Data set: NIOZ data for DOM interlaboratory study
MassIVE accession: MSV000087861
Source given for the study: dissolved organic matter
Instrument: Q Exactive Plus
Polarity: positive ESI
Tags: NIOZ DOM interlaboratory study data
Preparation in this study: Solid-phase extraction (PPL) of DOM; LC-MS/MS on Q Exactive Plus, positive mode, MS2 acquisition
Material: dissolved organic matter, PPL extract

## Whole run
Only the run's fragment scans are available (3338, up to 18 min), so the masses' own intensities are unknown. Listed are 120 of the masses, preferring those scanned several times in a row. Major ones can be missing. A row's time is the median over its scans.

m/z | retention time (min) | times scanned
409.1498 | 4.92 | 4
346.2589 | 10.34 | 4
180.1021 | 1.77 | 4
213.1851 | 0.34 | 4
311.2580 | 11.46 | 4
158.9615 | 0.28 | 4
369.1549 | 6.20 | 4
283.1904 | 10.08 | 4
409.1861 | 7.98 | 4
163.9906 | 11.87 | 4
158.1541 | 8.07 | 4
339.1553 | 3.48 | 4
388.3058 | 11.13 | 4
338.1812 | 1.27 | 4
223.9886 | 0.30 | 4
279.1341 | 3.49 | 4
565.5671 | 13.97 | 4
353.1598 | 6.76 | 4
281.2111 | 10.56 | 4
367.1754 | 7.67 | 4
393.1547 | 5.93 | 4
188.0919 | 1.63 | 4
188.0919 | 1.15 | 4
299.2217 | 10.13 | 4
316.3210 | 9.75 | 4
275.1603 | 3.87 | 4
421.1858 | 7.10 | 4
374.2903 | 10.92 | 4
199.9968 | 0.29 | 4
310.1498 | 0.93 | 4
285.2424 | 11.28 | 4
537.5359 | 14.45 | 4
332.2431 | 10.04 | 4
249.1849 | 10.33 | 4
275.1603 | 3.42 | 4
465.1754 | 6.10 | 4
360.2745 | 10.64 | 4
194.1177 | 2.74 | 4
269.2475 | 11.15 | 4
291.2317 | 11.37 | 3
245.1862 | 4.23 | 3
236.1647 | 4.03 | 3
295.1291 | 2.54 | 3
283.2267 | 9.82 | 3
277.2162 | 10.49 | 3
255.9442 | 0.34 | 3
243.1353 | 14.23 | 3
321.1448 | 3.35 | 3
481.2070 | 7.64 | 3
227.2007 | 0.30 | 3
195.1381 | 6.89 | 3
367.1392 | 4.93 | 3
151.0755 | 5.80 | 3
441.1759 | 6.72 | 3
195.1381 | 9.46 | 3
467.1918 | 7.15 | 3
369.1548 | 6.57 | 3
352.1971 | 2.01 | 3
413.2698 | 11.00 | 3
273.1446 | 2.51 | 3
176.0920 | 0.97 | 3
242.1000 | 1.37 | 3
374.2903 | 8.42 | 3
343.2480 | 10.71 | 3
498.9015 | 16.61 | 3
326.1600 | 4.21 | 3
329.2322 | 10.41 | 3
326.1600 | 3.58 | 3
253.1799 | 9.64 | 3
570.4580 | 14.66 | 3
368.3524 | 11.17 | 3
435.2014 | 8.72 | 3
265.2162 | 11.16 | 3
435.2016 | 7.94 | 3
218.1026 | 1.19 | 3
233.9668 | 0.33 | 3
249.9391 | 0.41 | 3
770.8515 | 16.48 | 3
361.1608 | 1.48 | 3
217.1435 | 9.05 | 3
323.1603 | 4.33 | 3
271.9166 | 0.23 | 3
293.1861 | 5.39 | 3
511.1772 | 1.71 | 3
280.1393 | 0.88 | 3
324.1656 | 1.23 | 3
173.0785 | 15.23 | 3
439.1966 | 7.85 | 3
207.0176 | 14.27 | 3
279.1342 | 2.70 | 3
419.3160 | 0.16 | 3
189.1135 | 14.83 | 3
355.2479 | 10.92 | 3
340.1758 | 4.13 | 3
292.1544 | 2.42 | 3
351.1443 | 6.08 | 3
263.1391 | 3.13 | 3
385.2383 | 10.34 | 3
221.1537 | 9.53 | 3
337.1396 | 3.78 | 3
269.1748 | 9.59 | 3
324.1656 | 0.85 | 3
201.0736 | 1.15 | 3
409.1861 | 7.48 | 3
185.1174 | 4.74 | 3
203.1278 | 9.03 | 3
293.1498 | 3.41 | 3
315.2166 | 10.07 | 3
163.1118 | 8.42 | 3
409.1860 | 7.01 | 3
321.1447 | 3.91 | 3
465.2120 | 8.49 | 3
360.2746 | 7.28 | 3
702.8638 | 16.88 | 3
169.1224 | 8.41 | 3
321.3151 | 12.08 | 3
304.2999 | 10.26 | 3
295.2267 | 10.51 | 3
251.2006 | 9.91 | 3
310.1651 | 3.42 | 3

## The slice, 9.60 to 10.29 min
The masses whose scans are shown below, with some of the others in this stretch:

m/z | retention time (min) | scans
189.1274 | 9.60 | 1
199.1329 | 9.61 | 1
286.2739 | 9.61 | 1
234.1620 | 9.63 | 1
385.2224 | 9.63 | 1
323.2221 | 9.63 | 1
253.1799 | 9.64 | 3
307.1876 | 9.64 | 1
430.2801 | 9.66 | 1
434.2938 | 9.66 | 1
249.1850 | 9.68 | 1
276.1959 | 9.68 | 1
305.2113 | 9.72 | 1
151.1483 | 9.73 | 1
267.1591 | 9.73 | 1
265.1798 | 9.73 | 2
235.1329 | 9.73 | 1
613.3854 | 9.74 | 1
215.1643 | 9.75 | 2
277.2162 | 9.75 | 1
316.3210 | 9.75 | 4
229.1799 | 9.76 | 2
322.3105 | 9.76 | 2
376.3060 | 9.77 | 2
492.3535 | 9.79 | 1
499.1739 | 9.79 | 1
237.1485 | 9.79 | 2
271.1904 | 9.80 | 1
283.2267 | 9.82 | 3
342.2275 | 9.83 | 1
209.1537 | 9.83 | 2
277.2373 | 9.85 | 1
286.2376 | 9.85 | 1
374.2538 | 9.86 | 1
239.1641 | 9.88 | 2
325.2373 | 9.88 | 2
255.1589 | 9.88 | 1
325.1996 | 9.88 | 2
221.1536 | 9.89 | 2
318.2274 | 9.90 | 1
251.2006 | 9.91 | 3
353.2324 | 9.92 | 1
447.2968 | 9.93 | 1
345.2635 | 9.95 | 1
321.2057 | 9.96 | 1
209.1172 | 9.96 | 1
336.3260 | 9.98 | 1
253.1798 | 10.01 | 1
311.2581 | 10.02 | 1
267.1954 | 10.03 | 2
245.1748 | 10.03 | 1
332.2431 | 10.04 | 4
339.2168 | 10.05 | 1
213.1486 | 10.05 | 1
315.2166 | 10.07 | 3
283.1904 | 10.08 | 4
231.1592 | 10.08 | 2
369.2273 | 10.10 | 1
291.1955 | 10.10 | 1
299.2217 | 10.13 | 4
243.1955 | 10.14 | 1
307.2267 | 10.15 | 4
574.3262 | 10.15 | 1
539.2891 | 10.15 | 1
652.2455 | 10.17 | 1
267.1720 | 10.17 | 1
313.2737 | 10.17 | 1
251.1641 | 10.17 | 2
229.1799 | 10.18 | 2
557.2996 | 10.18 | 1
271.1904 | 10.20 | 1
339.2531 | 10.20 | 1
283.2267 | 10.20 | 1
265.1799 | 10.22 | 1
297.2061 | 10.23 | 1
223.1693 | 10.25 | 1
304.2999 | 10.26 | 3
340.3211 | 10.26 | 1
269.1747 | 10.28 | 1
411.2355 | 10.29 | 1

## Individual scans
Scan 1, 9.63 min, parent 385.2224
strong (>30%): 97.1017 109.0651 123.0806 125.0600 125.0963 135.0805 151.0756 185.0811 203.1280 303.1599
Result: Ion C20H33O7+, likely [M+H]+ of C20H32O7; structure open. (p = 0.81).
Annotated peaks: 97.1017: C7H13+; 109.0651: C7H9O+; 123.0806: C8H11O+; 125.0600: C7H9O2+; 125.0963: C8H13O+; 135.0805: C9H11O+; 151.0756: C9H11O2+; 185.0811: C9H13O4+; 203.1280: C10H19O4+; 303.1599: C18H23O4+

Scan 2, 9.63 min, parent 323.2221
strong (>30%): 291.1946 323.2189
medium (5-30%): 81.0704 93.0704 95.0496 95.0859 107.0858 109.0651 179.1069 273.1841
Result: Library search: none. No formula scored well. Fragments with one fitting formula: 109.0651 C7H9O+, 107.0858 C8H11+, 95.0859 C7H11+, 95.0496 C6H7O+, 93.0704 C7H9+, 81.0704 C6H9+.

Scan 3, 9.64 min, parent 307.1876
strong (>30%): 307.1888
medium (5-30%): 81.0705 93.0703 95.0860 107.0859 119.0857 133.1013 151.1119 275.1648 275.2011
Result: Ion formula C16H28NaO4+; adduct and structure open. Another ion of the same compound would help confirm this. (p = 0.90).
Annotated peaks: 81.0705: C6H9+; 93.0703: C7H9+; 95.0860: C7H11+; 107.0859: C8H11+; 119.0857: C9H11+; 133.1013: C10H13+; 151.1119: C10H15O+; 307.1888: C16H28NaO4+ (precursor)

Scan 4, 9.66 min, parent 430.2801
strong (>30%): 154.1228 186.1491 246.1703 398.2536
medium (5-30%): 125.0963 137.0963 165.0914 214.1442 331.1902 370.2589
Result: Ion C22H40NO7+, likely [M+H]+ of C22H39NO7; structure open. (p = 0.83).
Annotated peaks: 125.0963: C8H13O+; 137.0963: C9H13O+; 154.1228: C9H16NO+; 165.0914: C10H13O2+; 186.1491: C10H20NO2+; 214.1442: C11H20NO3+; 246.1703: C12H24NO4+; 370.2589: C20H36NO5+

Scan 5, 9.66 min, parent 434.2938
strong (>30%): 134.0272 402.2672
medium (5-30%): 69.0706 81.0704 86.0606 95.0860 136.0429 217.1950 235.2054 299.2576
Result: Ion C22H44NO5S+, likely [M+H]+ of C22H43NO5S; structure open. (p = 0.96). Class: Carboxylic acids and derivatives.
Annotated peaks: 69.0706: C5H9+; 81.0704: C6H9+; 86.0606: C4H8NO+; 95.0860: C7H11+; 134.0272: C4H8NO2S+; 136.0429: C4H10NO2S+; 217.1950: C16H25+; 235.2054: C16H27O+

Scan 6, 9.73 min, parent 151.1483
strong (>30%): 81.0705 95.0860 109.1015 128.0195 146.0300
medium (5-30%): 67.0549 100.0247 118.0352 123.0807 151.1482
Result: Ion formula C11H19+; adduct and structure open.

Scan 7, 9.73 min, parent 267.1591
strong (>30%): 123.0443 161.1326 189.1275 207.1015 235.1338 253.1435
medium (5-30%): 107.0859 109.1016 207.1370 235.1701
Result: Ion C15H23O4+, likely [M+H]+ of C15H22O4; structure open. (p = 0.85).
Annotated peaks: 107.0859: C8H11+; 109.1016: C8H13+; 123.0443: C7H7O2+; 161.1326: C12H17+; 189.1275: C13H17O+; 207.1015: C12H15O3+; 235.1338: C14H19O3+; 253.1435: C14H21O4+

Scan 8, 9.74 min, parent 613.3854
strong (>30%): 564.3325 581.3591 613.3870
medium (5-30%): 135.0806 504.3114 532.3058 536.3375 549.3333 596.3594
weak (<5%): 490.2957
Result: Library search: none. Tentative formulas, best first: C35H53N2O7+ 0.79. If right, neutral C35H49NO7, [M+NH4]+. Assuming C35H53N2O7+: assigned ions: 596.3594 C35H50NO7+, 581.3591 C34H49N2O6+, 564.3325 C34H46NO6+, 549.3333 C33H45N2O5+, 536.3375 C33H46NO5+, 532.3058 C33H42NO5+, 504.3114 C32H42NO4+, 135.0806 C9H11O+.

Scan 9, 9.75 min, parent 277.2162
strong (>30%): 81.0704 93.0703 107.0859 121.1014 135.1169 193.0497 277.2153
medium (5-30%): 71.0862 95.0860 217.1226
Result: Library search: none. No formula scored well. Fragments with one fitting formula: 135.1169 C10H15+, 121.1014 C9H13+, 107.0859 C8H11+, 95.0860 C7H11+, 93.0703 C7H9+, 81.0704 C6H9+, 71.0862 C5H11+.

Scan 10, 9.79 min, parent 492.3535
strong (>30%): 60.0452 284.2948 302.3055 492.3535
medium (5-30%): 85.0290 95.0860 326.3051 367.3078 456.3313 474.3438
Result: Ion C25H50NO8+, likely [M+H]+ of C25H49NO8; structure open. (p = 0.84).
Annotated peaks: 60.0452: C2H6NO+; 85.0290: C4H5O2+; 95.0860: C7H11+; 284.2948: C18H38NO+; 302.3055: C18H40NO2+; 474.3438: C25H48NO7+; 492.3535: C25H50NO8+ (precursor)

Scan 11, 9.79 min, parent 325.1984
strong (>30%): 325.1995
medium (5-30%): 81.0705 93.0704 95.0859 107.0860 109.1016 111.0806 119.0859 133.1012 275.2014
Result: Best ion formula, uncertain: C16H30NaO5+. The call may need more than this one scan. (p = 0.55).
Annotated peaks: 81.0705: C6H9+; 93.0704: C7H9+; 95.0859: C7H11+; 107.0860: C8H11+; 109.1016: C8H13+; 111.0806: C7H11O+; 119.0859: C9H11+; 133.1012: C10H13+; 325.1995: C16H30NaO5+ (precursor)

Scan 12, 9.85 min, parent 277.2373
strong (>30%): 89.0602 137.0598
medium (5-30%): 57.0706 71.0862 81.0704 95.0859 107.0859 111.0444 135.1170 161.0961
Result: Ion C15H33O4+, likely [M+H]+ of C15H32O4; structure open.

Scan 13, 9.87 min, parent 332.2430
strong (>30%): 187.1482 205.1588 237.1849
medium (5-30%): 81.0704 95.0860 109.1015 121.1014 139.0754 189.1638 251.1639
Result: Ion C17H34NO5+, likely [M+NH4]+ of C17H30O5; structure open. (p = 0.99).
Annotated peaks: 81.0704: C6H9+; 95.0860: C7H11+; 109.1015: C8H13+; 121.1014: C9H13+; 139.0754: C8H11O2+; 187.1482: C14H19+; 189.1638: C14H21+; 205.1588: C14H21O+; 237.1849: C15H25O2+

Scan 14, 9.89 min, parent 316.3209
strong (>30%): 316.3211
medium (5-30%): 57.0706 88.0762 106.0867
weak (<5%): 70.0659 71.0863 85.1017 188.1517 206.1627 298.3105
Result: Ion formula C19H42NO2+; adduct and structure open. (p = 1.00).
Annotated peaks: 57.0706: C4H9+; 71.0863: C5H11+; 85.1017: C6H13+; 298.3105: C19H40NO+; 316.3211: C19H42NO2+ (precursor)

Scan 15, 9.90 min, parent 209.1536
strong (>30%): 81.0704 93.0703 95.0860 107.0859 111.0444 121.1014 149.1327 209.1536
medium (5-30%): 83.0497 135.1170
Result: Ion formula C13H21O2+; adduct and structure open. (p = 1.00).
Annotated peaks: 81.0704: C6H9+; 83.0497: C5H7O+; 93.0703: C7H9+; 95.0860: C7H11+; 107.0859: C8H11+; 111.0444: C6H7O2+; 121.1014: C9H13+; 135.1170: C10H15+; 149.1327: C11H17+; 209.1536: C13H21O2+ (precursor)

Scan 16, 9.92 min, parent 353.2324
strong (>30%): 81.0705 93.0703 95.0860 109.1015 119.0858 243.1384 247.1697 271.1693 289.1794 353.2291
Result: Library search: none. No formula scored well. Fragments with one fitting formula: 119.0858 C9H11+, 109.1015 C8H13+, 95.0860 C7H11+, 93.0703 C7H9+, 81.0705 C6H9+.

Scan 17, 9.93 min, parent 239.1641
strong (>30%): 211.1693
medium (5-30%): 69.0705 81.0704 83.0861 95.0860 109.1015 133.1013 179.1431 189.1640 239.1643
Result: Ion formula C14H23O3+; adduct and structure open. (p = 0.99).
Annotated peaks: 69.0705: C5H9+; 81.0704: C6H9+; 83.0861: C6H11+; 95.0860: C7H11+; 109.1015: C8H13+; 133.1013: C10H13+; 179.1431: C12H19O+; 211.1693: C13H23O2+; 239.1643: C14H23O3+ (precursor)

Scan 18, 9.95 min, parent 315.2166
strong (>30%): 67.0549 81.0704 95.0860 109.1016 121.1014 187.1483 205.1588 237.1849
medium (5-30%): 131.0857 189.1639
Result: Comes out with scan 13, and the two masses fit one molecule, C17H30O5, as [M+NH4]+ there and [M+H]+ here. That would make the ion C17H31O5+.
Annotated peaks: 67.0549: C5H7+; 81.0704: C6H9+; 95.0860: C7H11+; 109.1016: C8H13+; 121.1014: C9H13+; 131.0857: C10H11+; 187.1483: C14H19+; 189.1639: C14H21+; 205.1588: C14H21O+; 237.1849: C15H25O2+

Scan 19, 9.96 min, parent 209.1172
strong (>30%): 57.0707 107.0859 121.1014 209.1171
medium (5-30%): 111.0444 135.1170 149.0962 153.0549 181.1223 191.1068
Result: Ion formula C12H17O3+; adduct and structure open. (p = 0.99).
Annotated peaks: 57.0707: C4H9+; 107.0859: C8H11+; 111.0444: C6H7O2+; 121.1014: C9H13+; 135.1170: C10H15+; 149.0962: C10H13O+; 153.0549: C8H9O3+; 181.1223: C11H17O2+; 191.1068: C12H15O2+; 209.1171: C12H17O3+ (precursor)

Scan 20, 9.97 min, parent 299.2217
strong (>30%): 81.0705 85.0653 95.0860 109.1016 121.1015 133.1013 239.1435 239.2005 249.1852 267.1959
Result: Ion formula C17H31O4+; adduct and structure open. (p = 1.00).
Annotated peaks: 81.0705: C6H9+; 85.0653: C5H9O+; 95.0860: C7H11+; 109.1016: C8H13+; 121.1015: C9H13+; 133.1013: C10H13+; 239.2005: C15H27O2+; 249.1852: C16H25O2+; 267.1959: C16H27O3+

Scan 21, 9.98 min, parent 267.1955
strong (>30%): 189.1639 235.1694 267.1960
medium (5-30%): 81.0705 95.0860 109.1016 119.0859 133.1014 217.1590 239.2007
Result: Ion formula C16H27O3+; adduct and structure open. (p = 1.00).
Annotated peaks: 81.0705: C6H9+; 95.0860: C7H11+; 109.1016: C8H13+; 119.0859: C9H11+; 133.1014: C10H13+; 189.1639: C14H21+; 217.1590: C15H21O+; 235.1694: C15H23O2+; 239.2007: C15H27O2+; 267.1960: C16H27O3+ (precursor)

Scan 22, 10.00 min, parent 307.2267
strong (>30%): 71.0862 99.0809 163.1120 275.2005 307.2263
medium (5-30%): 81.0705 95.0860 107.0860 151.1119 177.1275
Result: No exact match. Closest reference: FA 18:3;O2 ([M+H-H2O]+ 293.2111), shifted by +14.0157 (+CH2). Ion formula C19H31O3+. The formula is firmer than the structure.
Annotated peaks: 71.0862: C5H11+; 81.0705: C6H9+; 95.0860: C7H11+; 99.0809: C6H11O+; 107.0860: C8H11+; 151.1119: C10H15O+; 163.1120: C11H15O+; 177.1275: C12H17O+; 275.2005: C18H27O2+; 307.2263: C19H31O3+ (precursor)

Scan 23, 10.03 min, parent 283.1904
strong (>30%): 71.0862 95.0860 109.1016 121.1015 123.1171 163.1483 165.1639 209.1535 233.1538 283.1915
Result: Ion formula C16H27O4+; adduct and structure open. (p = 0.99).
Annotated peaks: 71.0862: C5H11+; 95.0860: C7H11+; 109.1016: C8H13+; 121.1015: C9H13+; 123.1171: C9H15+; 163.1483: C12H19+; 165.1639: C12H21+; 209.1535: C13H21O2+; 233.1538: C15H21O2+; 283.1915: C16H27O4+ (precursor)

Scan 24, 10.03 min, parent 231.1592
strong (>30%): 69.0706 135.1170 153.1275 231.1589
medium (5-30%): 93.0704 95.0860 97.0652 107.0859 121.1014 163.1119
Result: Ion formula C12H23O4+; adduct and structure open. (p = 1.00).
Annotated peaks: 69.0706: C5H9+; 93.0704: C7H9+; 95.0860: C7H11+; 97.0652: C6H9O+; 107.0859: C8H11+; 121.1014: C9H13+; 135.1170: C10H15+; 153.1275: C10H17O+; 163.1119: C11H15O+; 231.1589: C12H23O4+ (precursor)

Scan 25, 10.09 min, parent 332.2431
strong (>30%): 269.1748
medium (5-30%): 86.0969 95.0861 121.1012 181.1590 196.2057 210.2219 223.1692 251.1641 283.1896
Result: Ion C17H34NO5+, likely [M+NH4]+ of C17H30O5; structure open. (p = 0.96).
Annotated peaks: 95.0861: C7H11+; 121.1012: C9H13+; 181.1590: C12H21O+; 196.2057: C13H26N+; 210.2219: C14H28N+; 223.1692: C14H23O2+; 251.1641: C15H23O3+; 269.1748: C15H25O4+

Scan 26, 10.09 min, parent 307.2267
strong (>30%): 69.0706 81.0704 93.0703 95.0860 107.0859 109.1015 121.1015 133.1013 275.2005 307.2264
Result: Ion formula C19H31O3+; adduct and structure open. (p = 1.00).
Annotated peaks: 69.0706: C5H9+; 81.0704: C6H9+; 93.0703: C7H9+; 95.0860: C7H11+; 107.0859: C8H11+; 109.1015: C8H13+; 121.1015: C9H13+; 133.1013: C10H13+; 275.2005: C18H27O2+; 307.2264: C19H31O3+ (precursor)

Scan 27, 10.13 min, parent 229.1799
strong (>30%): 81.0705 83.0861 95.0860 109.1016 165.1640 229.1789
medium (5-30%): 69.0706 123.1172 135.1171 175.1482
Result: Level 3: related to the [M+H-H2O]+ ion of Dodecanedioic acid, O=C(O)CCCCCCCCCCC(=O)O, with +CH4 (+16.0313 Da). That gives C13H25O3+. The link is tentative.
Annotated peaks: 69.0706: C5H9+; 81.0705: C6H9+; 83.0861: C6H11+; 95.0860: C7H11+; 109.1016: C8H13+; 123.1172: C9H15+; 135.1171: C10H15+; 165.1640: C12H21+; 175.1482: C13H19+; 229.1789: C13H25O3+ (precursor)

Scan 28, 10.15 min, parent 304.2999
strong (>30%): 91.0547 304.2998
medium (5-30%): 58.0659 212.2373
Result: Benzododecinium, CCCCCCCCCCCC[N+](C)(C)Cc1ccccc1 or a close isomer (C21H38N, [M]+). (p = 0.97). Class: Benzene and substituted derivatives.
Annotated peaks: 58.0659: C3H8N+; 91.0547: C7H7+; 212.2373: C14H30N+; 304.2998: C21H38N+ (precursor)

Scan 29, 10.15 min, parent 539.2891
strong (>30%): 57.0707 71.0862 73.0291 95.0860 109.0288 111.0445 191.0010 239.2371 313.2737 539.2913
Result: Ion formula C25H47O10S+; adduct and structure open. Another ion of the same compound would help confirm this. (p = 0.93).
Annotated peaks: 57.0707: C4H9+; 71.0862: C5H11+; 73.0291: C3H5O2+; 95.0860: C7H11+; 109.0288: C6H5O2+; 111.0445: C6H7O2+; 191.0010: C6H7O5S+; 239.2371: C16H31O+; 313.2737: C19H37O3+; 539.2913: C25H47O10S+ (precursor)

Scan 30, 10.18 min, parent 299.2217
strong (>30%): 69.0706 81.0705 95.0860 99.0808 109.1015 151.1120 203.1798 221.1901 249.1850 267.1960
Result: Ion C17H31O4+, likely [M+H]+ of C17H30O4; structure open. (p = 0.91).
Annotated peaks: 69.0706: C5H9+; 81.0705: C6H9+; 95.0860: C7H11+; 99.0808: C6H11O+; 109.1015: C8H13+; 151.1120: C10H15O+; 203.1798: C15H23+; 221.1901: C15H25O+; 249.1850: C16H25O2+; 267.1960: C16H27O3+

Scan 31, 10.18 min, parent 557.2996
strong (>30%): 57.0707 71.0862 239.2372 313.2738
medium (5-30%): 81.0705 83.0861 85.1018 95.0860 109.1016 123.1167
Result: Probably SQMG 16:0, C25H48O11S, as [M+H]+. (p = 0.72).
Annotated peaks: 57.0707: C4H9+; 71.0862: C5H11+; 81.0705: C6H9+; 83.0861: C6H11+; 85.1018: C6H13+; 95.0860: C7H11+; 109.1016: C8H13+; 123.1167: C9H15+; 239.2372: C16H31O+; 313.2738: C19H37O3+

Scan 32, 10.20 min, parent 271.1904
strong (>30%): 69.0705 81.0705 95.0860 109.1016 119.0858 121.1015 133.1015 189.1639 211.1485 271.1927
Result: Ion C15H27O4+, likely [M+H]+ of C15H26O4; structure open. (p = 0.81).
Annotated peaks: 69.0705: C5H9+; 81.0705: C6H9+; 95.0860: C7H11+; 109.1016: C8H13+; 119.0858: C9H11+; 121.1015: C9H13+; 133.1015: C10H13+; 189.1639: C14H21+; 271.1927: C15H27O4+ (precursor)

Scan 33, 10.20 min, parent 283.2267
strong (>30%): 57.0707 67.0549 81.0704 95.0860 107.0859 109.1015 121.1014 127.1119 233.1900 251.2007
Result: Ion formula C17H31O3+; adduct and structure open. (p = 0.99).
Annotated peaks: 57.0707: C4H9+; 67.0549: C5H7+; 81.0704: C6H9+; 95.0860: C7H11+; 107.0859: C8H11+; 109.1015: C8H13+; 121.1014: C9H13+; 127.1119: C8H15O+; 233.1900: C16H25O+; 251.2007: C16H27O2+

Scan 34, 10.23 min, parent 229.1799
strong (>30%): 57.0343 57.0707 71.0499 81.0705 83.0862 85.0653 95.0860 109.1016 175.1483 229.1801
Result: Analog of FA 18:2;O; mass difference -68.0626, -C5H8. So [M+H]+ of C13H24O3. The scaffold is a hypothesis.
Annotated peaks: 57.0343: C3H5O+; 57.0707: C4H9+; 71.0499: C4H7O+; 81.0705: C6H9+; 83.0862: C6H11+; 85.0653: C5H9O+; 95.0860: C7H11+; 109.1016: C8H13+; 175.1483: C13H19+; 229.1801: C13H25O3+ (precursor)

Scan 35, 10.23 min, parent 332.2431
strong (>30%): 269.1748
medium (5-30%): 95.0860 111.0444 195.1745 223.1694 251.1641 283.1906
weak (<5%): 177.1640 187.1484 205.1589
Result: Ion C17H34NO5+, likely [M+NH4]+ of C17H30O5; structure open. (p = 0.98).
Annotated peaks: 95.0860: C7H11+; 111.0444: C6H7O2+; 177.1640: C13H21+; 195.1745: C13H23O+; 223.1694: C14H23O2+; 251.1641: C15H23O3+; 269.1748: C15H25O4+; 283.1906: C16H27O4+

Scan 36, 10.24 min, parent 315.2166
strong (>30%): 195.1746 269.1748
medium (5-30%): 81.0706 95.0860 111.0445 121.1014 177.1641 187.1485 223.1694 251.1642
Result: This mass peaks at the same time as that of scan 13, and together they fit one molecule, C17H30O5, as [M+NH4]+ there and [M+H]+ here. The ion is then C17H31O5+.
Annotated peaks: 81.0706: C6H9+; 95.0860: C7H11+; 111.0445: C6H7O2+; 121.1014: C9H13+; 177.1641: C13H21+; 187.1485: C14H19+; 195.1746: C13H23O+; 223.1694: C14H23O2+; 251.1642: C15H23O3+; 269.1748: C15H25O4+

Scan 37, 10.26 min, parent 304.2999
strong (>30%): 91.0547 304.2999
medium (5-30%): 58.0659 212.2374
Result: Benzododecinium, CCCCCCCCCCCC[N+](C)(C)Cc1ccccc1 or a close isomer (C21H38N, [M]+). (p = 0.97). Class: Benzene and substituted derivatives.
Annotated peaks: 58.0659: C3H8N+; 91.0547: C7H7+; 212.2374: C14H30N+; 304.2999: C21H38N+ (precursor)

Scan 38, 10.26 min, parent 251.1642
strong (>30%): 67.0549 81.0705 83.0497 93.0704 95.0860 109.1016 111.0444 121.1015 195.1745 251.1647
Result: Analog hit: 4,4a-Dimethyl-6-prop-1-en-2-yl-1,3,4,5,6,7-hexahydronaphthalen-2-one | C=C(C)C1CC=C2CC(=O)CC(C)C2(C)C1 | [M+H]+ | delta +31.9898 | +O2. So [M+H]+ of C15H22O3. The scaffold is a hypothesis.
Annotated peaks: 67.0549: C5H7+; 81.0705: C6H9+; 83.0497: C5H7O+; 93.0704: C7H9+; 95.0860: C7H11+; 109.1016: C8H13+; 111.0444: C6H7O2+; 121.1015: C9H13+; 251.1647: C15H23O3+ (precursor)

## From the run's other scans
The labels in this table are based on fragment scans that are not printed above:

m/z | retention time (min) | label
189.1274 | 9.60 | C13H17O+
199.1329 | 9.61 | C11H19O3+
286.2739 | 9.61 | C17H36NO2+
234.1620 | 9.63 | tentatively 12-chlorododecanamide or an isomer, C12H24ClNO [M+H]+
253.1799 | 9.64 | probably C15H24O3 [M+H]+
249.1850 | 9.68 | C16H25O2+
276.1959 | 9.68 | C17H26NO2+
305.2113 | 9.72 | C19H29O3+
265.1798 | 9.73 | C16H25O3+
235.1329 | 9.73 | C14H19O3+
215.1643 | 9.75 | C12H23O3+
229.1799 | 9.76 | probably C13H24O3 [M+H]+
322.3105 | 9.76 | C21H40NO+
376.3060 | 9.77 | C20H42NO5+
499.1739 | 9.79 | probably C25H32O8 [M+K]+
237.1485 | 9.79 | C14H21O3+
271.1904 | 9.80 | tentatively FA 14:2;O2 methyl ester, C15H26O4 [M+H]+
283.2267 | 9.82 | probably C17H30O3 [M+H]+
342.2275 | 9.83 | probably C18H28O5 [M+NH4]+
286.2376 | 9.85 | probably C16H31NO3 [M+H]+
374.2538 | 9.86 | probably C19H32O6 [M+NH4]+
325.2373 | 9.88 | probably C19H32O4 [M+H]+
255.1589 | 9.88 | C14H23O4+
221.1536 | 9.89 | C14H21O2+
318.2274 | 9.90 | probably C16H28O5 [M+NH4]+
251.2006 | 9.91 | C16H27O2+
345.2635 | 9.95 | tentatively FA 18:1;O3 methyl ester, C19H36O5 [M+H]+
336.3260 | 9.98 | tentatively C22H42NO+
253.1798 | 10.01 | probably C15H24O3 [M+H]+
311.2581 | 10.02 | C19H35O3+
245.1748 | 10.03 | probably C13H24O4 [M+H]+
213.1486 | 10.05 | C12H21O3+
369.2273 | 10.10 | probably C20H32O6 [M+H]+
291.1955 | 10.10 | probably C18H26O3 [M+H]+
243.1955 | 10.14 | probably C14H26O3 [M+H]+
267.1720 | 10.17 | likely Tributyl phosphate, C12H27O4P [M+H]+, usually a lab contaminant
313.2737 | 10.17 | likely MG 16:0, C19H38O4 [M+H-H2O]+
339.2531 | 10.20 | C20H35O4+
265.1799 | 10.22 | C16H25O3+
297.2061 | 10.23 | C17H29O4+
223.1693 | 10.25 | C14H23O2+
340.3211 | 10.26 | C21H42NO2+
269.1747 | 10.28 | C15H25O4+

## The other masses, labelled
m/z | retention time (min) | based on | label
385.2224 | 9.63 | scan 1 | probably C20H32O7 [M+H]+
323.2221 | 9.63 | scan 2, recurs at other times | not assigned (perhaps background, or a peak's tail)
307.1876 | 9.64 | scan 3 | probably C16H28NaO4+
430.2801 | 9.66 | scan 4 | probably C22H39NO7 [M+H]+
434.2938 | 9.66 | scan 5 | probably C22H43NO5S [M+H]+
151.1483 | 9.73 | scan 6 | probably C11H19+
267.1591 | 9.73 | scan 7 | probably C15H22O4 [M+H]+
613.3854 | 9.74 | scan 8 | not assigned
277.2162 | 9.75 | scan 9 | not assigned
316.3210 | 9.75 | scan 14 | C19H42NO2+
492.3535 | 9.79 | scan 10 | probably C25H49NO8 [M+H]+
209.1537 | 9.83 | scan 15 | C13H21O2+
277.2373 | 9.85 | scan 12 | probably C15H32O4 [M+H]+
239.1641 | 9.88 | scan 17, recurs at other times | C14H23O3+ (perhaps background, or a peak's tail)
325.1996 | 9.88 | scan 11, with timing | tentatively C16H30NaO5+, though it may just be [M+H]+ of the molecule that gives 342.2275 (C18H28O5)
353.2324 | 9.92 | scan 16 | not assigned
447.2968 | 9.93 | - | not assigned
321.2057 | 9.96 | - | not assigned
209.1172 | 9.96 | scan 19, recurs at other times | C12H17O3+ (perhaps background, or a peak's tail)
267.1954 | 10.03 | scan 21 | C16H27O3+
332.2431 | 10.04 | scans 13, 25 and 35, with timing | probably [M+NH4]+ of the molecule that gives 315.2166 (C17H30O5)
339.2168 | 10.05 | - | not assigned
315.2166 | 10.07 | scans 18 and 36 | probably C17H30O5 [M+H]+
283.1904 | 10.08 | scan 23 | C16H27O4+
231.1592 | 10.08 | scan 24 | C12H23O4+
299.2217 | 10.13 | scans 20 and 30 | probably C17H30O4 [M+H]+
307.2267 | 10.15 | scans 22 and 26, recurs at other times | C19H31O3+ (perhaps background, or a peak's tail)
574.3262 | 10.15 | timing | probably [M+NH4]+ of the molecule that gives 557.2996 (likely SQMG 16:0)
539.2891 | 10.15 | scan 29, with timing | probably [M+H-H2O]+ of the molecule that gives 557.2996 (likely SQMG 16:0)
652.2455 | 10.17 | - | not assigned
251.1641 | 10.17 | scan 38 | probably C15H22O3 [M+H]+
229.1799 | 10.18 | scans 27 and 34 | probably C13H24O3 [M+H]+
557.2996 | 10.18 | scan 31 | likely SQMG 16:0, C25H48O11S [M+H]+
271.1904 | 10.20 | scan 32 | probably C15H26O4 [M+H]+
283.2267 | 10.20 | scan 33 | C17H31O3+
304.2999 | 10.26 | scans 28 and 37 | Benzododecinium or an isomer, C21H38N [M]+, usually a lab contaminant
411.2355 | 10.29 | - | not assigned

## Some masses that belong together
- At 10.07 min, 2 masses probably come from one molecule, C17H30O5: 315.2166 [M+H]+ and 332.2431 [M+NH4]+.
- At 10.18 min, 3 masses probably come from one molecule, likely SQMG 16:0 (C25H48O11S): 557.2996 [M+H]+, 574.3262 [M+NH4]+ and 539.2891 [M+H-H2O]+.